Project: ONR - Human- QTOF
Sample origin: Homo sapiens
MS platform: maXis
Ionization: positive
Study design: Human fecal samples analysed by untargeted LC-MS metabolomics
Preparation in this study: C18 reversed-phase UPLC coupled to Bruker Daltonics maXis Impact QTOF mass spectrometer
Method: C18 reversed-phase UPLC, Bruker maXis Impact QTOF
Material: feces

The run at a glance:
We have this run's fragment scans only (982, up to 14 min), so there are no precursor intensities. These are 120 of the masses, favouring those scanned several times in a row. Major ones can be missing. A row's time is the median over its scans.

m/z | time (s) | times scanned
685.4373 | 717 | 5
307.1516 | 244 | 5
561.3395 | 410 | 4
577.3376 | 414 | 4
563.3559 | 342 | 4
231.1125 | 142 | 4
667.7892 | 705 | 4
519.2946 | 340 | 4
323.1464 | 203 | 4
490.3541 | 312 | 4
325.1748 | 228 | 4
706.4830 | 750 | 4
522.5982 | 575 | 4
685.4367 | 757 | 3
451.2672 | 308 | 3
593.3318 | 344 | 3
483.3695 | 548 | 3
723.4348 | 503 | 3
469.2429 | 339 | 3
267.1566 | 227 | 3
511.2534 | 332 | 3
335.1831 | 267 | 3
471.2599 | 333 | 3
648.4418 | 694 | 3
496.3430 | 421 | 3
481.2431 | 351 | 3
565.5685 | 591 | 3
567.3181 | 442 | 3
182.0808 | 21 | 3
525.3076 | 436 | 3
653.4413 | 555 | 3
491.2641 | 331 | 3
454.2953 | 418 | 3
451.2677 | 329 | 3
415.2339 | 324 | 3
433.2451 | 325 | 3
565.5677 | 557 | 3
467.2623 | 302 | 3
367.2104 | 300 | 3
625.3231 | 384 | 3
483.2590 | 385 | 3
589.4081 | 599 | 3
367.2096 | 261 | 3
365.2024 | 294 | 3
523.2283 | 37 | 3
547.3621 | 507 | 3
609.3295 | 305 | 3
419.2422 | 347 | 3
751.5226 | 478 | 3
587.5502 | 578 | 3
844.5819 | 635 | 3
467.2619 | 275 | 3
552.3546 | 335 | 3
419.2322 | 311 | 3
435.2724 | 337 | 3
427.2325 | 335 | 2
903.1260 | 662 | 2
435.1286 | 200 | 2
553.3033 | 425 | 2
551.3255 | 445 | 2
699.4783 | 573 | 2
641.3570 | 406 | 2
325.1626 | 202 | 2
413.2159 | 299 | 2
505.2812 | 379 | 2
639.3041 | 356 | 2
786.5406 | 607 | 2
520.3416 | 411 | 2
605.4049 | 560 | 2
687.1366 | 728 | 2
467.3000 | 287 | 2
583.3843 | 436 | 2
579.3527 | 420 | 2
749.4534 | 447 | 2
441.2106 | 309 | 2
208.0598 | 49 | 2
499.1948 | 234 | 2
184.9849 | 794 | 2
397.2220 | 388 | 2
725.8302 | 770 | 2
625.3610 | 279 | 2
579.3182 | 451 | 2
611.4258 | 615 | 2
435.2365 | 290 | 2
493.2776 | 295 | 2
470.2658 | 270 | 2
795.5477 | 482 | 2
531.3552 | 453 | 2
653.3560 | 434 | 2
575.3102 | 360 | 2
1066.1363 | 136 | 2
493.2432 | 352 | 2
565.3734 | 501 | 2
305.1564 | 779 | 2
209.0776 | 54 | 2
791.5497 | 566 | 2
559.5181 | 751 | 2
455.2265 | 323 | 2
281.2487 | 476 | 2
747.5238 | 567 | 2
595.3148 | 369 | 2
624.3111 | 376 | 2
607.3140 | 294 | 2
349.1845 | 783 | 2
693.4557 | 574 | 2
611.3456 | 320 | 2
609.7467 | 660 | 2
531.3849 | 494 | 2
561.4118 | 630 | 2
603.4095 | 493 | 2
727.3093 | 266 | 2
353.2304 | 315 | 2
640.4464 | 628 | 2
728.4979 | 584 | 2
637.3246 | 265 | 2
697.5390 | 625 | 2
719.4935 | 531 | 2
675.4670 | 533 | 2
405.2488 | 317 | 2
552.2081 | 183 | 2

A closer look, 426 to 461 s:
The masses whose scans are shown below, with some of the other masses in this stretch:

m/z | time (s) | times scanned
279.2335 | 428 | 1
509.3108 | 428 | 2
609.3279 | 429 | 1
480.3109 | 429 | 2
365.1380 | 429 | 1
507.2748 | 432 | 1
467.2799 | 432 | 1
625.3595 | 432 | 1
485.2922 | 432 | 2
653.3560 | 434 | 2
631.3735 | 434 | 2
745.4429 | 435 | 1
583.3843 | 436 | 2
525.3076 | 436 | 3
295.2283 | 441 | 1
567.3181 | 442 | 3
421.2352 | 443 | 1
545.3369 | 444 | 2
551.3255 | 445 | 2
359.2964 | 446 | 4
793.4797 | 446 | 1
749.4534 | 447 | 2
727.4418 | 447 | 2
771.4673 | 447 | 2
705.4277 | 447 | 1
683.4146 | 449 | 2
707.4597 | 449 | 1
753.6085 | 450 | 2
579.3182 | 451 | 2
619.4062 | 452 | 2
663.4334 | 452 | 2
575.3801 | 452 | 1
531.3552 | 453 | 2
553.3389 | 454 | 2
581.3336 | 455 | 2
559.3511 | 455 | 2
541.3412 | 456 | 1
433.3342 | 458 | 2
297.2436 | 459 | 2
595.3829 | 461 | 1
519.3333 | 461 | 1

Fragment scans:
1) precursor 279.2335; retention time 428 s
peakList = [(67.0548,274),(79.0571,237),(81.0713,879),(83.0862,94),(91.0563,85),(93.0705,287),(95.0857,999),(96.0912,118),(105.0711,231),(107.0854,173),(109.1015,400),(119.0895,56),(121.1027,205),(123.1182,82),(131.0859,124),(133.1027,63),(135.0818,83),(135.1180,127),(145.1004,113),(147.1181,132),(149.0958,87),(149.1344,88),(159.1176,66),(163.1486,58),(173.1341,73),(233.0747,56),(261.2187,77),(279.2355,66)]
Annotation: Likely the lipid FA 18:3 (C18H30O2, [M+H]+). (p = 0.81).
Peak assignments:
- 67.0548 C5H7+
- 81.0713 C6H9+
- 83.0862 C6H11+
- 91.0563 C7H7+
- 93.0705 C7H9+
- 95.0857 C7H11+
- 105.0711 C8H9+
- 107.0854 C8H11+
- 109.1015 C8H13+
- 121.1027 C9H13+
- 123.1182 C9H15+
- 131.0859 C10H11+
- 133.1027 C10H13+
- 135.0818 C9H11O+
- 135.1180 C10H15+
- 145.1004 C11H13+
- 147.1181 C11H15+
- 149.0958 C10H13O+
- 149.1344 C11H17+
- 163.1486 C12H19+
- 279.2355 precursor

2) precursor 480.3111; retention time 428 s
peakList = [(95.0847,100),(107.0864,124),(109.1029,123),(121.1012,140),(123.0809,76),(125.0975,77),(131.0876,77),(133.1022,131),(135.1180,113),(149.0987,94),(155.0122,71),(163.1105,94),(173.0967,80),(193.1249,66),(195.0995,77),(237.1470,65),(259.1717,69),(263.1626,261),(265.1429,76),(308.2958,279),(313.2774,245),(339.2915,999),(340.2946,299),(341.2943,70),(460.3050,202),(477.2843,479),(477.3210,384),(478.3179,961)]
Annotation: A weak lead: LPE 18:1, C23H46NO7P, [M+H]+. (p = 0.66).
Peak assignments:
- 95.0847 C7H11+
- 107.0864 C8H11+
- 109.1029 C8H13+
- 121.1012 C9H13+
- 123.0809 C8H11O+
- 125.0975 C8H13O+
- 131.0876 C10H11+
- 133.1022 C10H13+
- 135.1180 C10H15+
- 163.1105 C11H15O+
- 173.0967 C12H13O+
- 193.1249 C12H17O2+
- 237.1470 C14H21O3+
- 259.1717 C17H23O2+
- 263.1626 C16H23O3+
- 308.2958 C20H38NO+
- 339.2915 C21H39O3+

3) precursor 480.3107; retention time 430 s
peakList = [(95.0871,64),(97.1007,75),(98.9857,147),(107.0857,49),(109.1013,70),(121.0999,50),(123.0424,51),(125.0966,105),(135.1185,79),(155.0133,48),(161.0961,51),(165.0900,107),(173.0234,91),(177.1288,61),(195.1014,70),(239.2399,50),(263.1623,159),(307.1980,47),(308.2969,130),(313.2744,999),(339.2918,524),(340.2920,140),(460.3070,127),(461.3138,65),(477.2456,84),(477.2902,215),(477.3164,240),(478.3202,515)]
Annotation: A weak lead: LPE 18:1, C23H46NO7P, [M+H]+. (p = 0.62).
Peak assignments:
- 95.0871 C7H11+
- 97.1007 C7H13+
- 98.9857 H4O4P+
- 107.0857 C8H11+
- 109.1013 C8H13+
- 121.0999 C9H13+
- 125.0966 C8H13O+
- 135.1185 C10H15+
- 161.0961 C11H13O+
- 165.0900 C10H13O2+
- 177.1288 C12H17O+
- 195.1014 C11H15O3+
- 239.2399 C16H31O+
- 263.1623 C16H23O3+
- 308.2969 C20H38NO+
- 313.2744 C19H37O3+
- 339.2918 C21H39O3+

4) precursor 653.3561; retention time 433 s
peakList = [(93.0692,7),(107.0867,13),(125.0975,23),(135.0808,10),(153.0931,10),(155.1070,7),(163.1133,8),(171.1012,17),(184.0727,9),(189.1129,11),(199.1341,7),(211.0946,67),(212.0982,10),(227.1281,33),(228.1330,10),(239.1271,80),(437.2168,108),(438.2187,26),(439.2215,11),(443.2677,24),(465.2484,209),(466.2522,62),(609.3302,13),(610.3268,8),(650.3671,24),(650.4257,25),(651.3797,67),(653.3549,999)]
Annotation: Tentative composition C32H54NaO12+. (p = 0.57).
Peak assignments:
- 107.0867 C8H11+
- 125.0975 C8H13O+
- 135.0808 C9H11O+
- 153.0931 C9H13O2+
- 189.1129 C9H17O4+
- 653.3549 precursor

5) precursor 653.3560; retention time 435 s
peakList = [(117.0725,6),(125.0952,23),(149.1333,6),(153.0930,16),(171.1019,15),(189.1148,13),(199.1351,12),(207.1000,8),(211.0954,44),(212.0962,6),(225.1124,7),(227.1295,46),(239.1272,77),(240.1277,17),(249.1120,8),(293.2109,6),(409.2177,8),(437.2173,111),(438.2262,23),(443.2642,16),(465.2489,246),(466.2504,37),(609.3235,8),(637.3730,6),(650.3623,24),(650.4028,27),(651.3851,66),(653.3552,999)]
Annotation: Tentative composition C32H54NaO12+. (p = 0.57).
Peak assignments:
- 153.0930 C9H13O2+
- 171.1019 C9H15O3+
- 189.1148 C9H17O4+
- 199.1351 C11H19O3+
- 227.1295 C12H19O4+
- 653.3552 precursor

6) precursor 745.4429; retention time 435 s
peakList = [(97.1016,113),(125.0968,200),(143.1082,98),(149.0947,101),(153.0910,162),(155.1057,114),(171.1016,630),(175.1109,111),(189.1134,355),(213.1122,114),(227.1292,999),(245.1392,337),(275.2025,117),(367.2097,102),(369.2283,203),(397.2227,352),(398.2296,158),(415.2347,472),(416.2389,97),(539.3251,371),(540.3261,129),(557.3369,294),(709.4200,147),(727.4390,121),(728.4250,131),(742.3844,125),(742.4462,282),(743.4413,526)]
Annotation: Tentative composition C38H65O14+. (p = 0.50).
Peak assignments:
- 97.1016 C7H13+
- 125.0968 C8H13O+
- 143.1082 C8H15O2+
- 149.0947 C10H13O+
- 153.0910 C9H13O2+
- 155.1057 C9H15O2+
- 171.1016 C9H15O3+
- 175.1109 C12H15O+
- 189.1134 C9H17O4+
- 213.1122 C11H17O4+
- 227.1292 C12H19O4+
- 245.1392 C12H21O5+
- 275.2025 C18H27O2+
- 369.2283 C20H33O6+
- 397.2227 C21H33O7+
- 415.2347 C21H35O8+
- 539.3251 C29H47O9+
- 557.3369 C29H49O10+
- 709.4200 C38H61O12+ (loss of 2 H2O)

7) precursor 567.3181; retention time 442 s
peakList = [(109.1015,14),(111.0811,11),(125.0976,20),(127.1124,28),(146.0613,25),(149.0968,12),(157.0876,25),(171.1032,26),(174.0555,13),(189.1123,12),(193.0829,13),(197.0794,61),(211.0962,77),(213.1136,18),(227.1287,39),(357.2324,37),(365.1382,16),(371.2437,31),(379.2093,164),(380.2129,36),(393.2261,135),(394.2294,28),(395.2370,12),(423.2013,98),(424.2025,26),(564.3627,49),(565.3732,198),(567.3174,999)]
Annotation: Tentative composition C28H48NaO10+. (p = 0.68).
Peak assignments:
- 109.1015 C8H13+
- 111.0811 C7H11O+
- 125.0976 C8H13O+
- 127.1124 C8H15O+
- 149.0968 C10H13O+
- 157.0876 C8H13O3+
- 171.1032 C9H15O3+
- 189.1123 C9H17O4+
- 193.0829 C9H14NaO3+
- 213.1136 C11H17O4+
- 227.1287 C12H19O4+
- 395.2370 C20H36NaO6+
- 423.2013 C20H32NaO8+
- 567.3174 precursor

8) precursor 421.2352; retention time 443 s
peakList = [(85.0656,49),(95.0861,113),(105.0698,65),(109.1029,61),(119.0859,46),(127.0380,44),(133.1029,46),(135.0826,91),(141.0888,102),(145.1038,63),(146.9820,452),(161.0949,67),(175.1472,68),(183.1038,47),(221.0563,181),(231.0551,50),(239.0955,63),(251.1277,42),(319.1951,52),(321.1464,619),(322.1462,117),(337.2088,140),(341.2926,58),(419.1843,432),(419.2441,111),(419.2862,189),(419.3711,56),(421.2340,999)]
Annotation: Tentatively Tri(butoxyethyl)phosphate, CCCCOCCOP(=O)(OCCOCCCC)OCCOCCCC (C18H39O7P, [M+Na]+). (p = 0.58). Class: Organic phosphoric acids and derivatives.
Ranked candidates for C18H39O7P [M+Na]+:
- Tri(butoxyethyl)phosphate, CCCCOCCOP(=O)(OCCOCCCC)OCCOCCCC: 0.62
- something else: 0.38
Peak assignments:
- 85.0656 C5H9O+
- 95.0861 C7H11+
- 105.0698 C8H9+
- 109.1029 C8H13+
- 119.0859 C9H11+
- 133.1029 C10H13+
- 135.0826 C9H11O+
- 141.0888 C6H14NaO2+
- 146.9820 C2H5NaO4P+
- 183.1038 C10H15O3+
- 321.1464 C12H27NaO6P+
- 421.2340 precursor

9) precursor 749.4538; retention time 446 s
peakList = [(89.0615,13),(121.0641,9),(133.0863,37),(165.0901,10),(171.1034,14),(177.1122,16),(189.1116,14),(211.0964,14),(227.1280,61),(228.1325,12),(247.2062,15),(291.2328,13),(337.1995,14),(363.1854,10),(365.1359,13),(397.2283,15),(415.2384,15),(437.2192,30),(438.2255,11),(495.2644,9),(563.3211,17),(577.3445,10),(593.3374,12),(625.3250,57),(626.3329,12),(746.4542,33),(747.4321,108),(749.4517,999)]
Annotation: Tentative composition C41H65O12+. This scan alone may not settle the call. (p = 0.73).
Peak assignments:
- 121.0641 C8H9O+
- 165.0901 C10H13O2+
- 171.1034 C9H15O3+
- 189.1116 C9H17O4+
- 211.0964 C11H15O4+
- 227.1280 C12H19O4+
- 247.2062 C17H27O+
- 291.2328 C19H31O2+
- 363.1854 C20H27O6+
- 415.2384 C21H35O8+
- 437.2192 C23H33O8+
- 495.2644 C26H39O9+
- 563.3211 C31H47O9+
- 577.3445 C32H49O9+
- 593.3374 C32H49O10+
- 625.3250 C32H49O12+
- 749.4517 precursor

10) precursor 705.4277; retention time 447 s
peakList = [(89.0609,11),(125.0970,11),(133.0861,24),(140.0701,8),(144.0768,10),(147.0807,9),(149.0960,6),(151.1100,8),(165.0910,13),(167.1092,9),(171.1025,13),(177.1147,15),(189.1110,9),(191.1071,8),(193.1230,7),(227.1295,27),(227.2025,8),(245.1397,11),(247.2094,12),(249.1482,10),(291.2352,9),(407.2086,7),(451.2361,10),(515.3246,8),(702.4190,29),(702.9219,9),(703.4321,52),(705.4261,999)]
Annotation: Tentative composition C32H65O16+. (p = 0.56).
Peak assignments:
- 89.0609 C4H9O2+
- 125.0970 C8H13O+
- 133.0861 C6H13O3+
- 147.0807 C10H11O+
- 149.0960 C10H13O+
- 165.0910 C10H13O2+
- 171.1025 C9H15O3+
- 189.1110 C9H17O4+
- 191.1071 C12H15O2+
- 193.1230 C12H17O2+
- 227.1295 C12H19O4+
- 227.2025 C14H27O2+
- 245.1397 C12H21O5+
- 249.1482 C15H21O3+
- 291.2352 C19H31O2+
- 705.4261 precursor

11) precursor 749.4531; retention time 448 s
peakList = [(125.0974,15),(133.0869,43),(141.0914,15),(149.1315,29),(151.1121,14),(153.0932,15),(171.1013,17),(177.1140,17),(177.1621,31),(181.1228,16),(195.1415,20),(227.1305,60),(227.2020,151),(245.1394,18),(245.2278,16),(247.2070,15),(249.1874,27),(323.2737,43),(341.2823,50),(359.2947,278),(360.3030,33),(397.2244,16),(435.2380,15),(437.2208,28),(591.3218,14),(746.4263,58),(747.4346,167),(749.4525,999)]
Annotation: Tentative composition C41H65O12+. This scan alone may not settle the call. (p = 0.75).
Peak assignments:
- 125.0974 C8H13O+
- 141.0914 C8H13O2+
- 149.1315 C11H17+
- 151.1121 C10H15O+
- 153.0932 C9H13O2+
- 171.1013 C9H15O3+
- 177.1621 C13H21+
- 181.1228 C11H17O2+
- 227.1305 C12H19O4+
- 227.2020 C14H27O2+
- 245.1394 C12H21O5+
- 245.2278 C18H29+
- 247.2070 C17H27O+
- 249.1874 C16H25O2+
- 323.2737 C24H35+
- 341.2823 C24H37O+
- 359.2947 C24H39O2+
- 397.2244 C21H33O7+
- 435.2380 C24H35O7+
- 437.2208 C23H33O8+
- 591.3218 C32H47O10+
- 749.4525 precursor

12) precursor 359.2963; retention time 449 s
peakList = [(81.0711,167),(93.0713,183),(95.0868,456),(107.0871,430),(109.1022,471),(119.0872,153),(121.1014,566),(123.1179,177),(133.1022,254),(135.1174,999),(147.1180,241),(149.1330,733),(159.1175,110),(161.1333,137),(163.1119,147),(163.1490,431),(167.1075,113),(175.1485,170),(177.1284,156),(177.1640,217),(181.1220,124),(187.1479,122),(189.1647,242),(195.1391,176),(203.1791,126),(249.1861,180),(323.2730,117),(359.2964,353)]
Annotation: Tentatively Lithocholic acid, CC(CCC(=O)O)C1CCC2C3CCC4CC(O)CCC4(C)C3CCC12C (C24H40O3, [M+H-H2O]+). (p = 0.60).
Ranked candidates for C24H40O3 [M+H-H2O]+:
- Lithocholic acid, CC(CCC(=O)O)C1CCC2C3CCC4CC(O)CCC4(C)C3CCC12C: 0.60
- CC(CCC(=O)O)C1CCC2C3CCC4CCCC(O)C4(C)C3CCC12C: 0.04
- 7alpha-Hydroxy-5beta-cholan-24-oic Acid, CC(CCC(=O)O)C1CCC2C3C(O)CC4CCCCC4(C)C3CCC12C: 0.03
- something else: 0.33
Peak assignments:
- 81.0711 C6H9+
- 93.0713 C7H9+
- 95.0868 C7H11+
- 107.0871 C8H11+
- 109.1022 C8H13+
- 119.0872 C9H11+
- 121.1014 C9H13+
- 123.1179 C9H15+
- 133.1022 C10H13+
- 135.1174 C10H15+
- 147.1180 C11H15+
- 149.1330 C11H17+
- 159.1175 C12H15+
- 161.1333 C12H17+
- 163.1119 C11H15O+
- 163.1490 C12H19+
- 167.1075 C10H15O2+
- 175.1485 C13H19+
- 177.1284 C12H17O+
- 177.1640 C13H21+
- 181.1220 C11H17O2+
- 187.1479 C14H19+
- 189.1647 C14H21+
- 195.1391 C12H19O2+
- 203.1791 C15H23+
- 249.1861 C16H25O2+
- 323.2730 C24H35+ (loss of 2 H2O)
- 359.2964 precursor

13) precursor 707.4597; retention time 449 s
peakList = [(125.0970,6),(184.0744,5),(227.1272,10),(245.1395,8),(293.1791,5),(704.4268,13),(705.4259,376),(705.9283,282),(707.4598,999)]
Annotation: Tentative composition C35H68N2O10P+. This ion alone may not settle the call.

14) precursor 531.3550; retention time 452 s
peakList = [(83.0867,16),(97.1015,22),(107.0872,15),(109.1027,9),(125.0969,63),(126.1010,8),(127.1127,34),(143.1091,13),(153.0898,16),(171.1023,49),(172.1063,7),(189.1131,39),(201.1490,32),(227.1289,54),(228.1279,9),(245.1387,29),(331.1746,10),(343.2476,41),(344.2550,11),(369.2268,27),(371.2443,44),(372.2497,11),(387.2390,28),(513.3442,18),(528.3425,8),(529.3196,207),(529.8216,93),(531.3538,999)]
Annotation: Tentative composition C28H51O9+. (p = 0.52).
Peak assignments:
- 83.0867 C6H11+
- 97.1015 C7H13+
- 107.0872 C8H11+
- 109.1027 C8H13+
- 125.0969 C8H13O+
- 127.1127 C8H15O+
- 153.0898 C9H13O2+
- 171.1023 C9H15O3+
- 189.1131 C9H17O4+
- 201.1490 C11H21O3+
- 227.1289 C12H19O4+
- 245.1387 C12H21O5+
- 331.1746 C16H27O7+
- 343.2476 C19H35O5+
- 369.2268 C20H33O6+
- 371.2443 C20H35O6+
- 387.2390 C20H35O7+
- 513.3442 C28H49O8+ (loss of H2O)
- 531.3538 precursor

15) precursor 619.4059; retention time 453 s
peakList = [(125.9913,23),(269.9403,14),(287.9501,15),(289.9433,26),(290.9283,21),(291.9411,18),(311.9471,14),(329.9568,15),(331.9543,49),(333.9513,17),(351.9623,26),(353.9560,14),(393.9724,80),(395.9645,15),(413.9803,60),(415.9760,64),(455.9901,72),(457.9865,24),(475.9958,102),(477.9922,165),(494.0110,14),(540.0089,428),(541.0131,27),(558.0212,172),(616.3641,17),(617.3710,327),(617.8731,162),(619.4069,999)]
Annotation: Tentative composition C30H60NaO11+. Some main peaks are unassigned, so the spectrum may be mixed.

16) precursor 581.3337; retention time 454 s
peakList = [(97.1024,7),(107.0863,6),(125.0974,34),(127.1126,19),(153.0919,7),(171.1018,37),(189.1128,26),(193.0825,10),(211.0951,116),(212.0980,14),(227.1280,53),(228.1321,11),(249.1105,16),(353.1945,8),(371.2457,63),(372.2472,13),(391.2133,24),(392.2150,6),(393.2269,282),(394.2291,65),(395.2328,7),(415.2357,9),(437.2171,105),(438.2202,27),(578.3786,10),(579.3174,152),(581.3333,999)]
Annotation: Tentative composition C29H50NaO10+.
Peak assignments:
- 125.0974 C8H13O+
- 127.1126 C8H15O+
- 171.1018 C9H15O3+
- 189.1128 C9H17O4+
- 391.2133 C20H32NaO6+
- 437.2171 C21H34NaO8+
- 581.3333 precursor

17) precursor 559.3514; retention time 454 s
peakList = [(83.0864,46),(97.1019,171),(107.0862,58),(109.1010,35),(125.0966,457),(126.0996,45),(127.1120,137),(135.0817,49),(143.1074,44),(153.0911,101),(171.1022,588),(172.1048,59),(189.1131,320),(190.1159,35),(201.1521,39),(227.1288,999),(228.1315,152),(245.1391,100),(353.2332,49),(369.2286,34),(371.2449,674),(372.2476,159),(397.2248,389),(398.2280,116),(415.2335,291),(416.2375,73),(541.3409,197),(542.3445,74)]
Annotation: Tentative composition C29H51O10+.
Peak assignments:
- 83.0864 C6H11+
- 97.1019 C7H13+
- 107.0862 C8H11+
- 125.0966 C8H13O+
- 127.1120 C8H15O+
- 135.0817 C9H11O+
- 143.1074 C8H15O2+
- 153.0911 C9H13O2+
- 171.1022 C9H15O3+
- 189.1131 C9H17O4+
- 227.1288 C12H19O4+
- 245.1391 C12H21O5+
- 353.2332 C20H33O5+
- 371.2449 C20H35O6+
- 397.2248 C21H33O7+
- 415.2335 C21H35O8+
- 541.3409 C29H49O9+ (loss of H2O)

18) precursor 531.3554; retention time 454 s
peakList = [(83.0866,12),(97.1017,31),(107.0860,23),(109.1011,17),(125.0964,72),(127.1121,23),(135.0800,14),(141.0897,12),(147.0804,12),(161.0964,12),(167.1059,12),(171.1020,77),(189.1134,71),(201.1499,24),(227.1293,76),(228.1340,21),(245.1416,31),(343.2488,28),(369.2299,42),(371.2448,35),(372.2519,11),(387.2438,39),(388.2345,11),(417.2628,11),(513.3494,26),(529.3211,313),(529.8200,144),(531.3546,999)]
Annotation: Tentative composition C28H51O9+.

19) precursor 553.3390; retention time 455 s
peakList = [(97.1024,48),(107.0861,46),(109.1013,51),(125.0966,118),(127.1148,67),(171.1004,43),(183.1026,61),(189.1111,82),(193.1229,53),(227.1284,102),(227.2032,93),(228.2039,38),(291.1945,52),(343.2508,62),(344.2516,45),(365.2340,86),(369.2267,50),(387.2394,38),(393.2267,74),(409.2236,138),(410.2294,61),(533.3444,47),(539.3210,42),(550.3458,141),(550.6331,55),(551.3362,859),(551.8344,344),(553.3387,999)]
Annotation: Tentative composition C28H50NaO9+.

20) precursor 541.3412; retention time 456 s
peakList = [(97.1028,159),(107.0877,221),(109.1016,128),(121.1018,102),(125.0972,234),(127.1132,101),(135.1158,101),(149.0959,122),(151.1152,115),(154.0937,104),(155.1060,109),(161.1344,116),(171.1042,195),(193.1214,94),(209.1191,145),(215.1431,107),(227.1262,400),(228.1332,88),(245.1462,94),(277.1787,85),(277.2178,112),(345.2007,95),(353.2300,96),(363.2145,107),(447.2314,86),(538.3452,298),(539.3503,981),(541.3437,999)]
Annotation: Tentative composition C29H49O9+. This ion alone may not settle the call. (p = 0.76).
Peak assignments:
- 97.1028 C7H13+
- 107.0877 C8H11+
- 109.1016 C8H13+
- 121.1018 C9H13+
- 125.0972 C8H13O+
- 127.1132 C8H15O+
- 135.1158 C10H15+
- 149.0959 C10H13O+
- 155.1060 C9H15O2+
- 161.1344 C12H17+
- 193.1214 C12H17O2+
- 209.1191 C12H17O3+
- 215.1431 C15H19O+
- 227.1262 C12H19O4+
- 277.1787 C17H25O3+
- 277.2178 C18H29O2+
- 353.2300 C20H33O5+
- 363.2145 C21H31O5+
- 541.3437 precursor

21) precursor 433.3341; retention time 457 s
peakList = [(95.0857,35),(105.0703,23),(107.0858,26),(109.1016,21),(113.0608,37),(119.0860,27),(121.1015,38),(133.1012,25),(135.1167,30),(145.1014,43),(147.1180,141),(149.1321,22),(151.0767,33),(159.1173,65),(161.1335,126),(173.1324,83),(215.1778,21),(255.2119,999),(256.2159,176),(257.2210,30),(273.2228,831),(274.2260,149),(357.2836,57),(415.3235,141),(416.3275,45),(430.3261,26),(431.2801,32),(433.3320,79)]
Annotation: Tentatively Barbourgenin, CC1C2C(CC3C4CCC5CC(O)CCC5(C)C4CCC32C)OC12CCC(CO)CO2 or a related isomer (C27H44O4, [M+H]+). (p = 0.50).
Peak assignments:
- 145.1014 C11H13+
- 147.1180 C11H15+
- 159.1173 C12H15+
- 161.1335 C12H17+
- 173.1324 C13H17+
- 255.2119 C19H27+
- 273.2228 C19H29O+
- 357.2836 C24H37O2+ (loss of C3H8O2)
- 415.3235 C27H43O3+ (loss of H2O)

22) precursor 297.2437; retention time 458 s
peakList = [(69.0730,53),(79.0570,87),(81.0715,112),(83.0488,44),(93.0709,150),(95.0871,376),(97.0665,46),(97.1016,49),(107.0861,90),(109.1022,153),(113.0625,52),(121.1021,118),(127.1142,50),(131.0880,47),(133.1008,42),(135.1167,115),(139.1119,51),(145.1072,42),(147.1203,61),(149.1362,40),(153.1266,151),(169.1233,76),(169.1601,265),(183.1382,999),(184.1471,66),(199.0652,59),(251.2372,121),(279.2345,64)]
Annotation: Tentative composition C18H33O3+. (p = 0.90).
Peak assignments:
- 81.0715 C6H9+
- 83.0488 C5H7O+
- 93.0709 C7H9+
- 95.0871 C7H11+
- 97.0665 C6H9O+
- 97.1016 C7H13+
- 107.0861 C8H11+
- 109.1022 C8H13+
- 121.1021 C9H13+
- 133.1008 C10H13+
- 135.1167 C10H15+
- 139.1119 C9H15O+
- 153.1266 C10H17O+
- 169.1233 C10H17O2+
- 169.1601 C11H21O+
- 183.1382 C11H19O2+
- 251.2372 C17H31O+ (loss of CH2O2)
- 279.2345 C18H31O2+ (loss of H2O)

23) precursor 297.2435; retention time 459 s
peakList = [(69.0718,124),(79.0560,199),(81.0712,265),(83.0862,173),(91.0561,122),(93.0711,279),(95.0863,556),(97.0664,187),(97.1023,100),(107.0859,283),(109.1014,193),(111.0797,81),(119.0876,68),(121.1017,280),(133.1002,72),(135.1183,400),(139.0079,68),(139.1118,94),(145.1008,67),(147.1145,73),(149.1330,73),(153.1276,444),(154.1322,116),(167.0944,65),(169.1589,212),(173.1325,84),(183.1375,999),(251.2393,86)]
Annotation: Composition C18H33O3+; not identified further. (p = 1.00).
Peak assignments:
- 69.0718 C5H9+
- 79.0560 C6H7+
- 81.0712 C6H9+
- 83.0862 C6H11+
- 91.0561 C7H7+
- 93.0711 C7H9+
- 95.0863 C7H11+
- 97.0664 C6H9O+
- 97.1023 C7H13+
- 107.0859 C8H11+
- 109.1014 C8H13+
- 111.0797 C7H11O+
- 119.0876 C9H11+
- 121.1017 C9H13+
- 133.1002 C10H13+
- 135.1183 C10H15+
- 139.1118 C9H15O+
- 145.1008 C11H13+
- 149.1330 C11H17+
- 153.1276 C10H17O+
- 169.1589 C11H21O+
- 183.1375 C11H19O2+
- 251.2393 C17H31O+ (loss of CH2O2)

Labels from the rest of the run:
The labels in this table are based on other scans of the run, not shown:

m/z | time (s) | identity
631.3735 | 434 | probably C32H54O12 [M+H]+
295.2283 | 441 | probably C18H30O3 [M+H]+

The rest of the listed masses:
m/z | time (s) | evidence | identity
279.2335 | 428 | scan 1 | likely FA 18:3, C18H30O2 [M+H]+
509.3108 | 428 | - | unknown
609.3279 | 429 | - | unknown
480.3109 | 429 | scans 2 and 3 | tentatively LPE 18:1, C23H46NO7P [M+H]+
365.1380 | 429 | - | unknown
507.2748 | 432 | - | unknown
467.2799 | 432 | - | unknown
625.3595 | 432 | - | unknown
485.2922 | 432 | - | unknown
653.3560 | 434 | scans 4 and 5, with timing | probably [M+Na]+ of the molecule that gives 631.3735 (C32H54O12)
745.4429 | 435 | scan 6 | tentatively C38H65O14+
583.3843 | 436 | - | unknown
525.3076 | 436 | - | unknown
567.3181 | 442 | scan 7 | tentatively C28H48NaO10+
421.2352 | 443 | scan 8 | tentatively Tri(butoxyethyl)phosphate, C18H39O7P [M+Na]+, usually a lab contaminant
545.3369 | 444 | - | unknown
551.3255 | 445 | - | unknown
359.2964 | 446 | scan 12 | tentatively Lithocholic acid, C24H40O3 [M+H-H2O]+
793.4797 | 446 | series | probably a PEG-type polymer or detergent, one of a series with steps of C2H4O
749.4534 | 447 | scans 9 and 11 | tentatively C41H65O12+, in a PEG-type series, so probably a contaminant
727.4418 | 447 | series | probably a PEG-type polymer or detergent, one of a series with steps of C2H4O
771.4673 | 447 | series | probably a PEG-type polymer or detergent, one of a series with steps of C2H4O
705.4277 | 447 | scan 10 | tentatively C32H65O16+, in a PEG-type series, so probably a contaminant
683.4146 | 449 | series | probably a PEG-type polymer or detergent, one of a series with steps of C2H4O
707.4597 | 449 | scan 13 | tentatively C35H68N2O10P+
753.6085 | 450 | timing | probably [2M+H]+ of the molecule that gives 359.2964 (tentatively Lithocholic acid)
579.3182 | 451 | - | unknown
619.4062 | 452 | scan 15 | tentatively C30H60NaO11+ (the spectrum may be mixed), in a PEG-type series, so probably a contaminant
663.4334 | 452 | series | probably a PEG-type polymer or detergent, one of a series with steps of C2H4O
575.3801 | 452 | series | probably a PEG-type polymer or detergent, one of a series with steps of C2H4O
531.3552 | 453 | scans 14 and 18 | tentatively C28H51O9+, in a PEG-type series, so probably a contaminant
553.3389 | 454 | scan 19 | tentatively C28H50NaO9+
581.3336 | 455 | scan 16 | tentatively C29H50NaO10+
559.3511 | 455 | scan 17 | tentatively C29H51O10+
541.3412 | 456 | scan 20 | tentatively C29H49O9+
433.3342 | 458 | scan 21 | tentatively Barbourgenin or an isomer, C27H44O4 [M+H]+
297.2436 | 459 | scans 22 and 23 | tentatively C18H33O3+
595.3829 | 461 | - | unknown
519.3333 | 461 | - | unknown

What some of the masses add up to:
- At 434 s, 2 masses probably come from one molecule, C32H54O12: 631.3735 [M+H]+ and 653.3560 [M+Na]+.
- At 446 s, 2 masses probably come from one molecule, tentatively Lithocholic acid (C24H40O3): 359.2964 [M+H-H2O]+ and 753.6085 [2M+H]+.